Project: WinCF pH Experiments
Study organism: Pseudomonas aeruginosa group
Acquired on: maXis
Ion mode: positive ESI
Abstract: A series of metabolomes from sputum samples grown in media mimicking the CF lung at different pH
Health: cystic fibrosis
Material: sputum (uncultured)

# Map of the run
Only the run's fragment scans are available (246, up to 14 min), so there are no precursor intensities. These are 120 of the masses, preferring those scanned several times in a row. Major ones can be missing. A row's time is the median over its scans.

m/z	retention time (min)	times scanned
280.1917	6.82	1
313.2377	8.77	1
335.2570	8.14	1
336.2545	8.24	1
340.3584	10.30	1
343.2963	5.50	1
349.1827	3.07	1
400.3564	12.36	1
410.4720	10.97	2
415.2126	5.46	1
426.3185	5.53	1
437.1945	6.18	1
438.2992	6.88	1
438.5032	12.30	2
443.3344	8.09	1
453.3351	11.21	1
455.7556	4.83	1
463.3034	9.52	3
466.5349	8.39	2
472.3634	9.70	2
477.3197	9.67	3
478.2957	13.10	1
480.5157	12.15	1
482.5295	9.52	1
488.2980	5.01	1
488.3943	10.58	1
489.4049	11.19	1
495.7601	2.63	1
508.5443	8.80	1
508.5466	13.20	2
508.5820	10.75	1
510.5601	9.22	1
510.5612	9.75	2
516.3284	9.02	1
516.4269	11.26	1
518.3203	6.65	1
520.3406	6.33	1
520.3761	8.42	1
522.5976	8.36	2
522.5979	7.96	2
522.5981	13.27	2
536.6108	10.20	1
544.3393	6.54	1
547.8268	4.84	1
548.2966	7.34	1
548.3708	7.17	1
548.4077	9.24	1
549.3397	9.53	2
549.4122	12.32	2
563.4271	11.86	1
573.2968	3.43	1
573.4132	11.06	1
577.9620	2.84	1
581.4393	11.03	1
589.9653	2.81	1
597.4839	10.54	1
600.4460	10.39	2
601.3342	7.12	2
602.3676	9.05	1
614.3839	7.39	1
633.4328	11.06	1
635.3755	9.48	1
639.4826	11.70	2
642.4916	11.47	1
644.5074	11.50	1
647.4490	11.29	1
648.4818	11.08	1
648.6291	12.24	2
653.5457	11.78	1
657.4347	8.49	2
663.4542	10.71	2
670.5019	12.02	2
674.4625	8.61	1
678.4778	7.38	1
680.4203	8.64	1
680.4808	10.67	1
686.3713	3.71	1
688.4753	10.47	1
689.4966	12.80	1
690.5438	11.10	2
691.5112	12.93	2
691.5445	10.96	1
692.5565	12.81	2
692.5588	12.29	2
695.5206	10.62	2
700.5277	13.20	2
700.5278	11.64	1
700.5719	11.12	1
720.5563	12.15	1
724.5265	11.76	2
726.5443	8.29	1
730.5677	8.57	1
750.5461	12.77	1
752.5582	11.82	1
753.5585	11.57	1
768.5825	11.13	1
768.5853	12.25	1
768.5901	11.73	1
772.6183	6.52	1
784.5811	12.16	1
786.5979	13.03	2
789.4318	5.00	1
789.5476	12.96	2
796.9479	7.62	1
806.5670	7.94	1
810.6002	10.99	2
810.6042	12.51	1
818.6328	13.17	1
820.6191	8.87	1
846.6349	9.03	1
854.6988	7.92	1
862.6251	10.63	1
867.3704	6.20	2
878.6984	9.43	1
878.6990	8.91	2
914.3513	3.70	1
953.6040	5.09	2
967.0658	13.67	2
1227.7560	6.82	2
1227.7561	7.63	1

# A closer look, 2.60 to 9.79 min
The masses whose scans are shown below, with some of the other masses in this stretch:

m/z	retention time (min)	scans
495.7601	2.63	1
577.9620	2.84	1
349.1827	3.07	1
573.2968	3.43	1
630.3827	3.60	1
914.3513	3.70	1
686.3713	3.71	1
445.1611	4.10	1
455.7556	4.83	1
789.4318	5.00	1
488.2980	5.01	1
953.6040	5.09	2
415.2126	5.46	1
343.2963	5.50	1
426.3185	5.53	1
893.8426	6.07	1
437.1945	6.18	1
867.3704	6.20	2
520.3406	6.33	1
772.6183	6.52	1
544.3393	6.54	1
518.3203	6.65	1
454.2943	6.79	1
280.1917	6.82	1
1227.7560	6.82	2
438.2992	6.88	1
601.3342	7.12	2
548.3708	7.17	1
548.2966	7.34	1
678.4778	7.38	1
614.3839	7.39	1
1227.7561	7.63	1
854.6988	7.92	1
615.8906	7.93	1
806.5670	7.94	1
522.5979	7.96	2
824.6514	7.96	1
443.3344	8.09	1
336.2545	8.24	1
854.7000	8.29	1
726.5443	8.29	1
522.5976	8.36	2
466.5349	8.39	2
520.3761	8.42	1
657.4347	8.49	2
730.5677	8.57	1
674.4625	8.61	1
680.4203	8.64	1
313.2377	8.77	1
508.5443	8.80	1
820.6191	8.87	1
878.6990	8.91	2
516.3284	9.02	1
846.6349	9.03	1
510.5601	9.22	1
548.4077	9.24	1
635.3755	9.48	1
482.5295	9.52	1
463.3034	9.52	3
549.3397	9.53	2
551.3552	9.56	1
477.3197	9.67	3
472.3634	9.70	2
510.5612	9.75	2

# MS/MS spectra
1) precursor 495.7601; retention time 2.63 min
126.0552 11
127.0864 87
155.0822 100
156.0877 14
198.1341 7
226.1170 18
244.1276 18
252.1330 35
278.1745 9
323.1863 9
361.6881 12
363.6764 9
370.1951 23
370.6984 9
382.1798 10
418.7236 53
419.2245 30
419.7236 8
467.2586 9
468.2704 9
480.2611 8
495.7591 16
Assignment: Low-mass fragments fit 126.0552 C6H8NO2+. Formula: undetermined. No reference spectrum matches.

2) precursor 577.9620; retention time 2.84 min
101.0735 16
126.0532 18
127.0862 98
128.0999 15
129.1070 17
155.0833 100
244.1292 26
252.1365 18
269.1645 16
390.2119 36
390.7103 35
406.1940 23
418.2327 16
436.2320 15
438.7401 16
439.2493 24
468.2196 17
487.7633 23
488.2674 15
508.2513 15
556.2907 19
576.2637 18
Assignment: Formula: undetermined. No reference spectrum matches.

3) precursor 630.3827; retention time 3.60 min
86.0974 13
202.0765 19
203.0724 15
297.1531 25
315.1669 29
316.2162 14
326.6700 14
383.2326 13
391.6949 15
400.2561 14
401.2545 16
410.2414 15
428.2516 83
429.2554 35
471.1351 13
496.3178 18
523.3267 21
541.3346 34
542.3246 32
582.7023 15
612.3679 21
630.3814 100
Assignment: Best ion formula, uncertain: C28H52N7O9+.
Assigned peaks: 86.0974 = C5H12N+ | 202.0765 = C16H10+• | 315.1669 = C13H23N4O5+ | 401.2545 = C21H37O7+ | 410.2414 = C19H32N5O5+ | 428.2516 = C19H34N5O6+ | 523.3267 = C25H43N6O6+ (loss of C3H9NO3) | 541.3346 = C25H45N6O7+ (loss of C3H7NO2) | 612.3679 = C28H50N7O8+ (loss of H2O) | 630.3814 = precursor

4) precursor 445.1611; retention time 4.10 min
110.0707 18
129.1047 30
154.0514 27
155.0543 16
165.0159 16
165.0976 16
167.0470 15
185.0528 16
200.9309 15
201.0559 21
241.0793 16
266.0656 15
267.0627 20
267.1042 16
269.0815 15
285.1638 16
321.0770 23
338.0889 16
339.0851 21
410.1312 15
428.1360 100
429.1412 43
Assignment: Precursor loses NH3 to 428.1360. Low-mass fragments fit 110.0707 C5H8N3+. Commonly read as 110.0707 (histidine immonium), though other structures fit. Formula: undetermined. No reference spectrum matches.

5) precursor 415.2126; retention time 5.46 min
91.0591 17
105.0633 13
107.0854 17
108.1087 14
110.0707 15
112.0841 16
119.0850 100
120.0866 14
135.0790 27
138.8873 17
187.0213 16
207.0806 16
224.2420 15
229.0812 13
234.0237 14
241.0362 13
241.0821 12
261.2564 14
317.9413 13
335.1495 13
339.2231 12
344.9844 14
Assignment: Tentatively Dimethyldibenzylidene sorbitol, Cc1ccc(C2OC3COC(c4ccc(C)c(C)c4)OC3C(C(O)CO)O2)cc1C or a related isomer (C24H30O6, [M+H]+). Much of the strong signal is not assigned to this ion.

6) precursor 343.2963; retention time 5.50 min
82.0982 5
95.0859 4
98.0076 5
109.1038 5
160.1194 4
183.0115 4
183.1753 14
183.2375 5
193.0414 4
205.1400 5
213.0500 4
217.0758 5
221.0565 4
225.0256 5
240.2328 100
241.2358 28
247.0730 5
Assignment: Composition C19H39N2O3+; not identified further. Class: Carboxylic acids and derivatives.
Assigned peaks: 95.0859 = C7H11+ | 183.1753 = C12H23O+ (loss of C7H16N2O2) | 240.2328 = C15H30NO+ (loss of C4H9NO2)

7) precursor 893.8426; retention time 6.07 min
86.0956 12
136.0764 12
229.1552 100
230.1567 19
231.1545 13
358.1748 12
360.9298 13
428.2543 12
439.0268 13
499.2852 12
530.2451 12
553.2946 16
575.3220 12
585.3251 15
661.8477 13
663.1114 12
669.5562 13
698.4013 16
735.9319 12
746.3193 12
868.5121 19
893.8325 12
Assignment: Low-mass fragments fit 136.0764 C8H10NO+, 86.0956 C5H12N+. Formula: undetermined. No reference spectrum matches.

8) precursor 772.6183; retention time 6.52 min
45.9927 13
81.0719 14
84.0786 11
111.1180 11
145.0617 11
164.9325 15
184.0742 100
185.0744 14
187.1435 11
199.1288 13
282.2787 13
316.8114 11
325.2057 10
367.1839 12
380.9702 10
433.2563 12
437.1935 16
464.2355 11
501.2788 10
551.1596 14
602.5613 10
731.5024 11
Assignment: Level 3: PC O-36:2 | C44H86NO7P | [M+H]+.
Assigned peaks: 282.2787 = C18H36NO+

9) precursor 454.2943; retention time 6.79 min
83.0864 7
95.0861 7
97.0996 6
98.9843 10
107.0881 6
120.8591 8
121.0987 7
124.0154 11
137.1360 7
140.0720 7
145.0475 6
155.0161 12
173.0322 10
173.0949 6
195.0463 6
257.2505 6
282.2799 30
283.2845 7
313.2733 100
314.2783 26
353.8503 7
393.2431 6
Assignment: [M+H]+ of LPE 16:0, C21H44NO7P (rule-based lipid annotation).
Assigned peaks: 83.0864 = C6H11+ | 95.0861 = C7H11+ | 98.9843 = H4O4P+ | 124.0154 = C2H7NO3P+ | 173.0949 = C12H13O+ | 282.2799 = C18H36NO+ (loss of C3H9O6P) | 313.2733 = C19H37O3+ (loss of C2H8NO4P)

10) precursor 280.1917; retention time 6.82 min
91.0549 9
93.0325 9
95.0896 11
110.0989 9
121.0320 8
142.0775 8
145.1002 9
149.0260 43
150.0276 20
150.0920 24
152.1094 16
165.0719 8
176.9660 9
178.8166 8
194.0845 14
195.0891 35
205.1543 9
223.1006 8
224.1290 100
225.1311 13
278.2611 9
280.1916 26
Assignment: Ion C16H26NO3+, likely [M+H]+ of C16H25NO3; structure open.
Assigned peaks: 91.0549 = C7H7+ (loss of C9H19NO3) | 93.0325 = C6H5O+ (loss of C10H21NO2) | 145.1002 = C11H13+ (loss of C5H13NO3) | 150.0920 = C9H12NO+ (loss of C7H14O2) | 195.0891 = C10H13NO3+• | 224.1290 = C12H18NO3+ (loss of C4H8) | 280.1916 = precursor

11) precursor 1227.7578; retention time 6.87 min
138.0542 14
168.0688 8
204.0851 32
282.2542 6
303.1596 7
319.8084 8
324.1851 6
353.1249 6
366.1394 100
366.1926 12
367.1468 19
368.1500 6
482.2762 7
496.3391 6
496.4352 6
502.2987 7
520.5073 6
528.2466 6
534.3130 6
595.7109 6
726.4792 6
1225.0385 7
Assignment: Ion C60H111N2O23+, likely [M+H]+ of C60H110N2O23; structure open.
Assigned peaks: 138.0542 = C7H8NO2+ | 204.0851 = C8H14NO5+ | 303.1596 = C18H23O4+ | 366.1394 = C14H24NO10+ | 366.1926 = C19H28NO6+ | 367.1468 = C29H19+ | 482.2762 = C25H40NO8+ | 496.4352 = C30H58NO4+ | 502.2987 = C25H44NO9+ | 726.4792 = C39H68NO11+
Chance of each structure for C60H110N2O23 [M+H]+: Gb4Cer d18:1/16:0, CCCCCCCCCCCCCC=CC(O)C(COC1OC(CO)C(OC2OC(CO)C(OC3OC(CO)C(O)C(OC4OC(CO)C(O)C(O)C4NC(C)=O)C3O)C(O)C2O)C(O)C1O)NC(=O)CCCCCCCCCCCCCCC (14%) | GA1 d18:1/16:0, CCCCCCCCCCCCCC=CC(O)C(COC1OC(CO)C(OC2OC(CO)C(OC3OC(CO)C(O)C(OC4OC(CO)C(O)C(O)C4O)C3NC(C)=O)C(O)C2O)C(O)C1O)NC(=O)CCCCCCCCCCCCCCC (10%) | GA1 d20:0/14:1, CCCCC=CCCCCCCCC(=O)NC(COC1OC(CO)C(OC2OC(CO)C(OC3OC(CO)C(O)C(OC4OC(CO)C(O)C(O)C4O)C3NC(C)=O)C(O)C2O)C(O)C1O)C(O)CCCCCCCCCCCCCCCCC (6%) | GA1 d18:0/28:5, CCCCCCC=CCCCCCCCC(=O)NC(COC1OC(CO)C(OC2OC(CO)C(OC3OC(CO)C(O)C(OC4OC(CO)C(O)C(O)C4O)C3NC(C)=O)C(O)C2O)C(O)C1O)C(O)CCCCCCCCCCCCCCC (6%) | GA1 d18:0/32:6, CCCCCCCCCC=CCCCCC(=O)NC(COC1OC(CO)C(OC2OC(CO)C(OC3OC(CO)C(O)C(OC4OC(CO)C(O)C(O)C4O)C3NC(C)=O)C(O)C2O)C(O)C1O)C(O)CCCCCCCCCCCCCCC (5%) | something else (59%)

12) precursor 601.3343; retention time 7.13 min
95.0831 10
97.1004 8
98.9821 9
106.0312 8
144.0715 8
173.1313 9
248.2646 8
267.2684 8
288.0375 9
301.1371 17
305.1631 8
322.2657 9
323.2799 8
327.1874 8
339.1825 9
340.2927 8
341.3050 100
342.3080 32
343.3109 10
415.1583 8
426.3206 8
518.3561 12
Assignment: A weak lead: LPI 18:0, C27H53O12P, [M+H]+. This scan alone may not settle the call.
Assigned peaks: 97.1004 = C7H13+ | 173.1313 = C13H17+ | 267.2684 = C18H35O+ | 341.3050 = C21H41O3+

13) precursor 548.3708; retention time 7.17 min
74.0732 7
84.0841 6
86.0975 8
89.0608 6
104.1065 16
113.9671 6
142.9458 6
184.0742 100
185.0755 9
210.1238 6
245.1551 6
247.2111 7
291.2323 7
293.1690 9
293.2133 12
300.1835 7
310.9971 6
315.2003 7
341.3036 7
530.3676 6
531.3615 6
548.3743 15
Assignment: LPC 20:2, C28H54NO7P, [M+H]+; lysophosphatidylcholine by its class-specific fragments. The chain is known only by its carbons and double bonds.
Assigned peaks: 104.1065 = C5H14NO+ | 210.1238 = C8H21NO3P+ | 291.2323 = C19H31O2+ | 293.2133 = C21H27N+• | 341.3036 = C21H41O3+ | 548.3743 = precursor

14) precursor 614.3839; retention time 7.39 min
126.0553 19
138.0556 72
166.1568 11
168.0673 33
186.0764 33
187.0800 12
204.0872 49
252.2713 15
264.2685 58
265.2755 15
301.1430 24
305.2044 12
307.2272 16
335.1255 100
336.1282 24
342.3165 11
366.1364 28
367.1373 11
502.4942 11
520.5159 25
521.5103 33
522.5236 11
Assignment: Low-mass fragments fit 138.0556 C7H8NO2+, 126.0553 C6H8NO2+. Formula: undetermined. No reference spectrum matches.

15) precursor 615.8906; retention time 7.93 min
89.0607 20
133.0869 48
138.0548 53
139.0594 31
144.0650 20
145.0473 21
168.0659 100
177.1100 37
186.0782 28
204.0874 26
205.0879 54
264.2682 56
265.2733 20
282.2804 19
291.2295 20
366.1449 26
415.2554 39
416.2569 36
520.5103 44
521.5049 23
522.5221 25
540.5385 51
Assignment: Low-mass fragments fit 168.0659 C8H10NO3+, 144.0650 C6H10NO3+. Formula: undetermined. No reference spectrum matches.

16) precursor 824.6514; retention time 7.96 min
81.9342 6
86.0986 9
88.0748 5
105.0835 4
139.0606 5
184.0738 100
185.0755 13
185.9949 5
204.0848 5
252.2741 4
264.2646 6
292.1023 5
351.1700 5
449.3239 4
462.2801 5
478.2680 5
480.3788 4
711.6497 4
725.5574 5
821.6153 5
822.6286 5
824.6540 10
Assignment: Ion C48H91NO7P+, likely [M+H]+ of C48H90NO7P; structure open.
Assigned peaks: 88.0748 = C4H10NO+ | 185.9949 = C6H5NO4P+ | 351.1700 = C19H28O4P+ | 480.3788 = C25H55NO5P+ | 824.6540 = precursor

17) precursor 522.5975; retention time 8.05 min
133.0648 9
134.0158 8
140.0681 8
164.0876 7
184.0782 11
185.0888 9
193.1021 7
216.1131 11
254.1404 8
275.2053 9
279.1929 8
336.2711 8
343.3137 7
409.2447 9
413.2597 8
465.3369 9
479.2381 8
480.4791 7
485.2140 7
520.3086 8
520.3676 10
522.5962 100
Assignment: Best ion formula, uncertain: C36H76N+.

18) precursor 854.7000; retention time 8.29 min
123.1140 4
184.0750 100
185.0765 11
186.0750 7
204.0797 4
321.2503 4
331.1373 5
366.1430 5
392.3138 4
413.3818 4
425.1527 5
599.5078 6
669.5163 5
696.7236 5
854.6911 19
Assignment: Ion C50H97NO7P+, likely [M+H]+ of C50H96NO7P; structure open.
Assigned peaks: 186.0750 = C8H12NO4+ | 204.0797 = C15H10N+ | 392.3138 = C24H42NO3+ | 696.7236 = C45H94NO3+ (loss of C5H3O4P) | 854.6911 = precursor

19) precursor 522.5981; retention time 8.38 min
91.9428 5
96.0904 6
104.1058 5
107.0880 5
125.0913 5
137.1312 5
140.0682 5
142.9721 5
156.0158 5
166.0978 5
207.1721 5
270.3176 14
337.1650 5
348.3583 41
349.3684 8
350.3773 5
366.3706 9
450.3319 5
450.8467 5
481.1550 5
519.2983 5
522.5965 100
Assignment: Best ion formula, uncertain: C36H76N+.

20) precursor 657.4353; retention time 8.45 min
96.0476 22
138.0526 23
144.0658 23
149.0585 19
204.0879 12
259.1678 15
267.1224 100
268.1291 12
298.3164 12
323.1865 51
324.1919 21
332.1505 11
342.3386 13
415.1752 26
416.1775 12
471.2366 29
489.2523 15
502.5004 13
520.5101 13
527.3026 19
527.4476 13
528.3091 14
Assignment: Best ion formula, uncertain: C39H61O8+. This scan alone may not settle the call.
Assigned peaks: 149.0585 = C9H9O2+ | 259.1678 = C17H23O2+ | 267.1224 = C14H19O5+ | 268.1291 = C14H20O5+• | 323.1865 = C18H27O5+ | 415.1752 = C23H27O7+ | 471.2366 = C27H35O7+ (loss of C12H26O) | 527.3026 = C31H43O7+ (loss of C8H18O) | 527.4476 = C35H59O3+ (loss of C4H2O5) | 528.3091 = C31H44O7+•
Chance of each structure for C39H60O8 [M+H]+: CC(C)(C)c1cc(CCC(=O)OCC(CO)(CO)COC(=O)CCc2cc(C(C)(C)C)c(O)c(C(C)(C)C)c2)cc(C(C)(C)C)c1O (28%) | CC(C)(C)c1cc(CCC(=O)OCC(C)(COC(=O)CCc2cc(C(C)(C)C)c(O)c(C(C)(C)C)c2)C(O)O)cc(C(C)(C)C)c1O (8%) | something else (64%)

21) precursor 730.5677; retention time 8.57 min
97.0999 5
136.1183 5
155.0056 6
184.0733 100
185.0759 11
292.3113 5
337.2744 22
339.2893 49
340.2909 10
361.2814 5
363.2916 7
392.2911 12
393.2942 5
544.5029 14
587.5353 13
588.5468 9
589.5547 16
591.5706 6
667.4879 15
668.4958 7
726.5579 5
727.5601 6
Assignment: Composition C41H81NO7P+; not identified further.
Assigned peaks: 337.2744 = C21H37O3+ | 339.2893 = C21H39O3+ | 392.2911 = C20H43NO4P+ | 587.5353 = C39H71O3+ | 588.5468 = C35H75NO3P+ (loss of C6H6O4) | 589.5547 = C39H73O3+ (loss of C2H8NO4P) | 591.5706 = C39H75O3+ (loss of C2H6NO4P)

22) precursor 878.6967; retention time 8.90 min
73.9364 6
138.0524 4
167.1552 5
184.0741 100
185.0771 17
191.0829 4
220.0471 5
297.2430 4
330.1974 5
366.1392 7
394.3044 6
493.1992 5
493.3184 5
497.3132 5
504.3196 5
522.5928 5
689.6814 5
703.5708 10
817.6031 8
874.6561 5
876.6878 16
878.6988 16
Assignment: ether phosphatidylcholine; PC O-44:5; C52H96NO7P; [M+H]+.
Assigned peaks: 191.0829 = C8H16O3P+ | 297.2430 = C18H33O3+ | 689.6814 = C46H89O3+ (loss of C6H8NO4P) | 878.6988 = precursor

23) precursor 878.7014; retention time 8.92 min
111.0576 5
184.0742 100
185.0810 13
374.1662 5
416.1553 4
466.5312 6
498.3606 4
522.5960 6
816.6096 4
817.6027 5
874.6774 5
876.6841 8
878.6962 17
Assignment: Likely the lipid PC O-44:5 (C52H96NO7P, [M+H]+).
Assigned peaks: 185.0810 = C9H13O4+ | 466.5312 = C32H68N+ | 522.5960 = C36H76N+ | 878.6962 = precursor

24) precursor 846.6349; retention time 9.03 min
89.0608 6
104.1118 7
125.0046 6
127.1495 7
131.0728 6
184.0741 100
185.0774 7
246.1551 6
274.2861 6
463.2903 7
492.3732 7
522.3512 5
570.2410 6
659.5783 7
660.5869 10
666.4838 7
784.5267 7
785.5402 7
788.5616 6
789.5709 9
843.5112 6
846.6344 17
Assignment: Best ion formula, uncertain: C50H89NO7P+.
Assigned peaks: 666.4838 = C38H69NO6P+ (loss of C12H20O) | 788.5616 = C46H79NO7P+ (loss of C4H10) | 846.6344 = precursor

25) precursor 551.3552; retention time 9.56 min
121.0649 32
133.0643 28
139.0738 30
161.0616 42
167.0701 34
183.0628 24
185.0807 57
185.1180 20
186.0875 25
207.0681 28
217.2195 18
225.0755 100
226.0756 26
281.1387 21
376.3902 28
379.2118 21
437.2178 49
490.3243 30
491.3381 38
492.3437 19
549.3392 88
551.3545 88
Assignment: Formula: undetermined. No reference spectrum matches.

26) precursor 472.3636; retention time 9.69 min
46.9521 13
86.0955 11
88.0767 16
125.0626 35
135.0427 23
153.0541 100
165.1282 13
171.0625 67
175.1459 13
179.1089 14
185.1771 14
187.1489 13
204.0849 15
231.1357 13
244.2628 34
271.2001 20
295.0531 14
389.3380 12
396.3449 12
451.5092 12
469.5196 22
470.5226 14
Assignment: Best ion formula, uncertain: C26H50NO6+.

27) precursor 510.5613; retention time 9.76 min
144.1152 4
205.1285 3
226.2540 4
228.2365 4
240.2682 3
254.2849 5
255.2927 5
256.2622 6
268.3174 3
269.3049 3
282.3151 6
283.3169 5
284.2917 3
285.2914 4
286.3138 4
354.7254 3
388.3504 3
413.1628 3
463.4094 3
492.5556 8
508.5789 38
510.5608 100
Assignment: Composition C34H72NO+; not identified further. This scan alone may not settle the call.

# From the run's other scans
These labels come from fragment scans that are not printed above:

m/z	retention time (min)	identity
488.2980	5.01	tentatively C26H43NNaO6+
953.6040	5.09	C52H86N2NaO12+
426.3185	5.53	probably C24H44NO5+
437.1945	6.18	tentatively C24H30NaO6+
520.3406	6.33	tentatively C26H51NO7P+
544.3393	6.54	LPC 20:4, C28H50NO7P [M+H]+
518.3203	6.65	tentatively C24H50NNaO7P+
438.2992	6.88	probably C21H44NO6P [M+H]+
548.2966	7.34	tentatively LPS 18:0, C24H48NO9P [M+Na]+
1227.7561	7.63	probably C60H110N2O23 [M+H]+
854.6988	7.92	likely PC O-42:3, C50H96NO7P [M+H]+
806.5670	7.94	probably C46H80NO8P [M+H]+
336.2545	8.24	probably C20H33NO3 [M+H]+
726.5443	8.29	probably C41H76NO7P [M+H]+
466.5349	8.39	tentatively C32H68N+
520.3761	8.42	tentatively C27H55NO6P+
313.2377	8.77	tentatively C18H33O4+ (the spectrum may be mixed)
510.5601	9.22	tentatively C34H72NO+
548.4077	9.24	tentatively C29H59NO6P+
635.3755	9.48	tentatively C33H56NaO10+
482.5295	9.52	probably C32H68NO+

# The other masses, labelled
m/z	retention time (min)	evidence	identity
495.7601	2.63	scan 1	unlabelled
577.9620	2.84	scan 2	unlabelled
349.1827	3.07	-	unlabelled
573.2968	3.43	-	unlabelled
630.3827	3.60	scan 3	tentatively C28H52N7O9+
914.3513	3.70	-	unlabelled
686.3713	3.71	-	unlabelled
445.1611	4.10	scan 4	unlabelled
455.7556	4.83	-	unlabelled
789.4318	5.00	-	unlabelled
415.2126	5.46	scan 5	tentatively Dimethyldibenzylidene sorbitol or an isomer, C24H30O6 [M+H]+ (the spectrum may be mixed)
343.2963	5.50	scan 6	C19H39N2O3+
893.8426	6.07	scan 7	unlabelled
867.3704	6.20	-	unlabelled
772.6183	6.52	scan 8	PC O-36:2, C44H86NO7P [M+H]+
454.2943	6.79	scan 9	LPE 16:0, C21H44NO7P [M+H]+
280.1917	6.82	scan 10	probably C16H25NO3 [M+H]+
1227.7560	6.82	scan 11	probably C60H110N2O23 [M+H]+
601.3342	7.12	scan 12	tentatively LPI 18:0, C27H53O12P [M+H]+
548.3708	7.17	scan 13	LPC 20:2, C28H54NO7P [M+H]+
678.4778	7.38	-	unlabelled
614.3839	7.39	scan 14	unlabelled
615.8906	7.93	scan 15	unlabelled
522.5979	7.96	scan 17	tentatively C36H76N+
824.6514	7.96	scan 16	probably C48H90NO7P [M+H]+
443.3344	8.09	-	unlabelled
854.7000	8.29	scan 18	probably C50H96NO7P [M+H]+
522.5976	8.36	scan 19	tentatively C36H76N+
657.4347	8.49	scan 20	tentatively C39H61O8+
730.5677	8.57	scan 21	C41H81NO7P+
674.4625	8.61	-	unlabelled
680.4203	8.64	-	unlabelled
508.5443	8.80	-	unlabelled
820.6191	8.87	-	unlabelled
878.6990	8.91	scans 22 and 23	PC O-44:5, C52H96NO7P [M+H]+
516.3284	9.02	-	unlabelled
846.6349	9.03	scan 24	tentatively C50H89NO7P+
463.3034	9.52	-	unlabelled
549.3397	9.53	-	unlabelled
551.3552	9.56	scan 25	unlabelled
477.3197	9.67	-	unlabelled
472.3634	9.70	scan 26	tentatively C26H50NO6+
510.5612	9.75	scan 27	probably C34H72NO+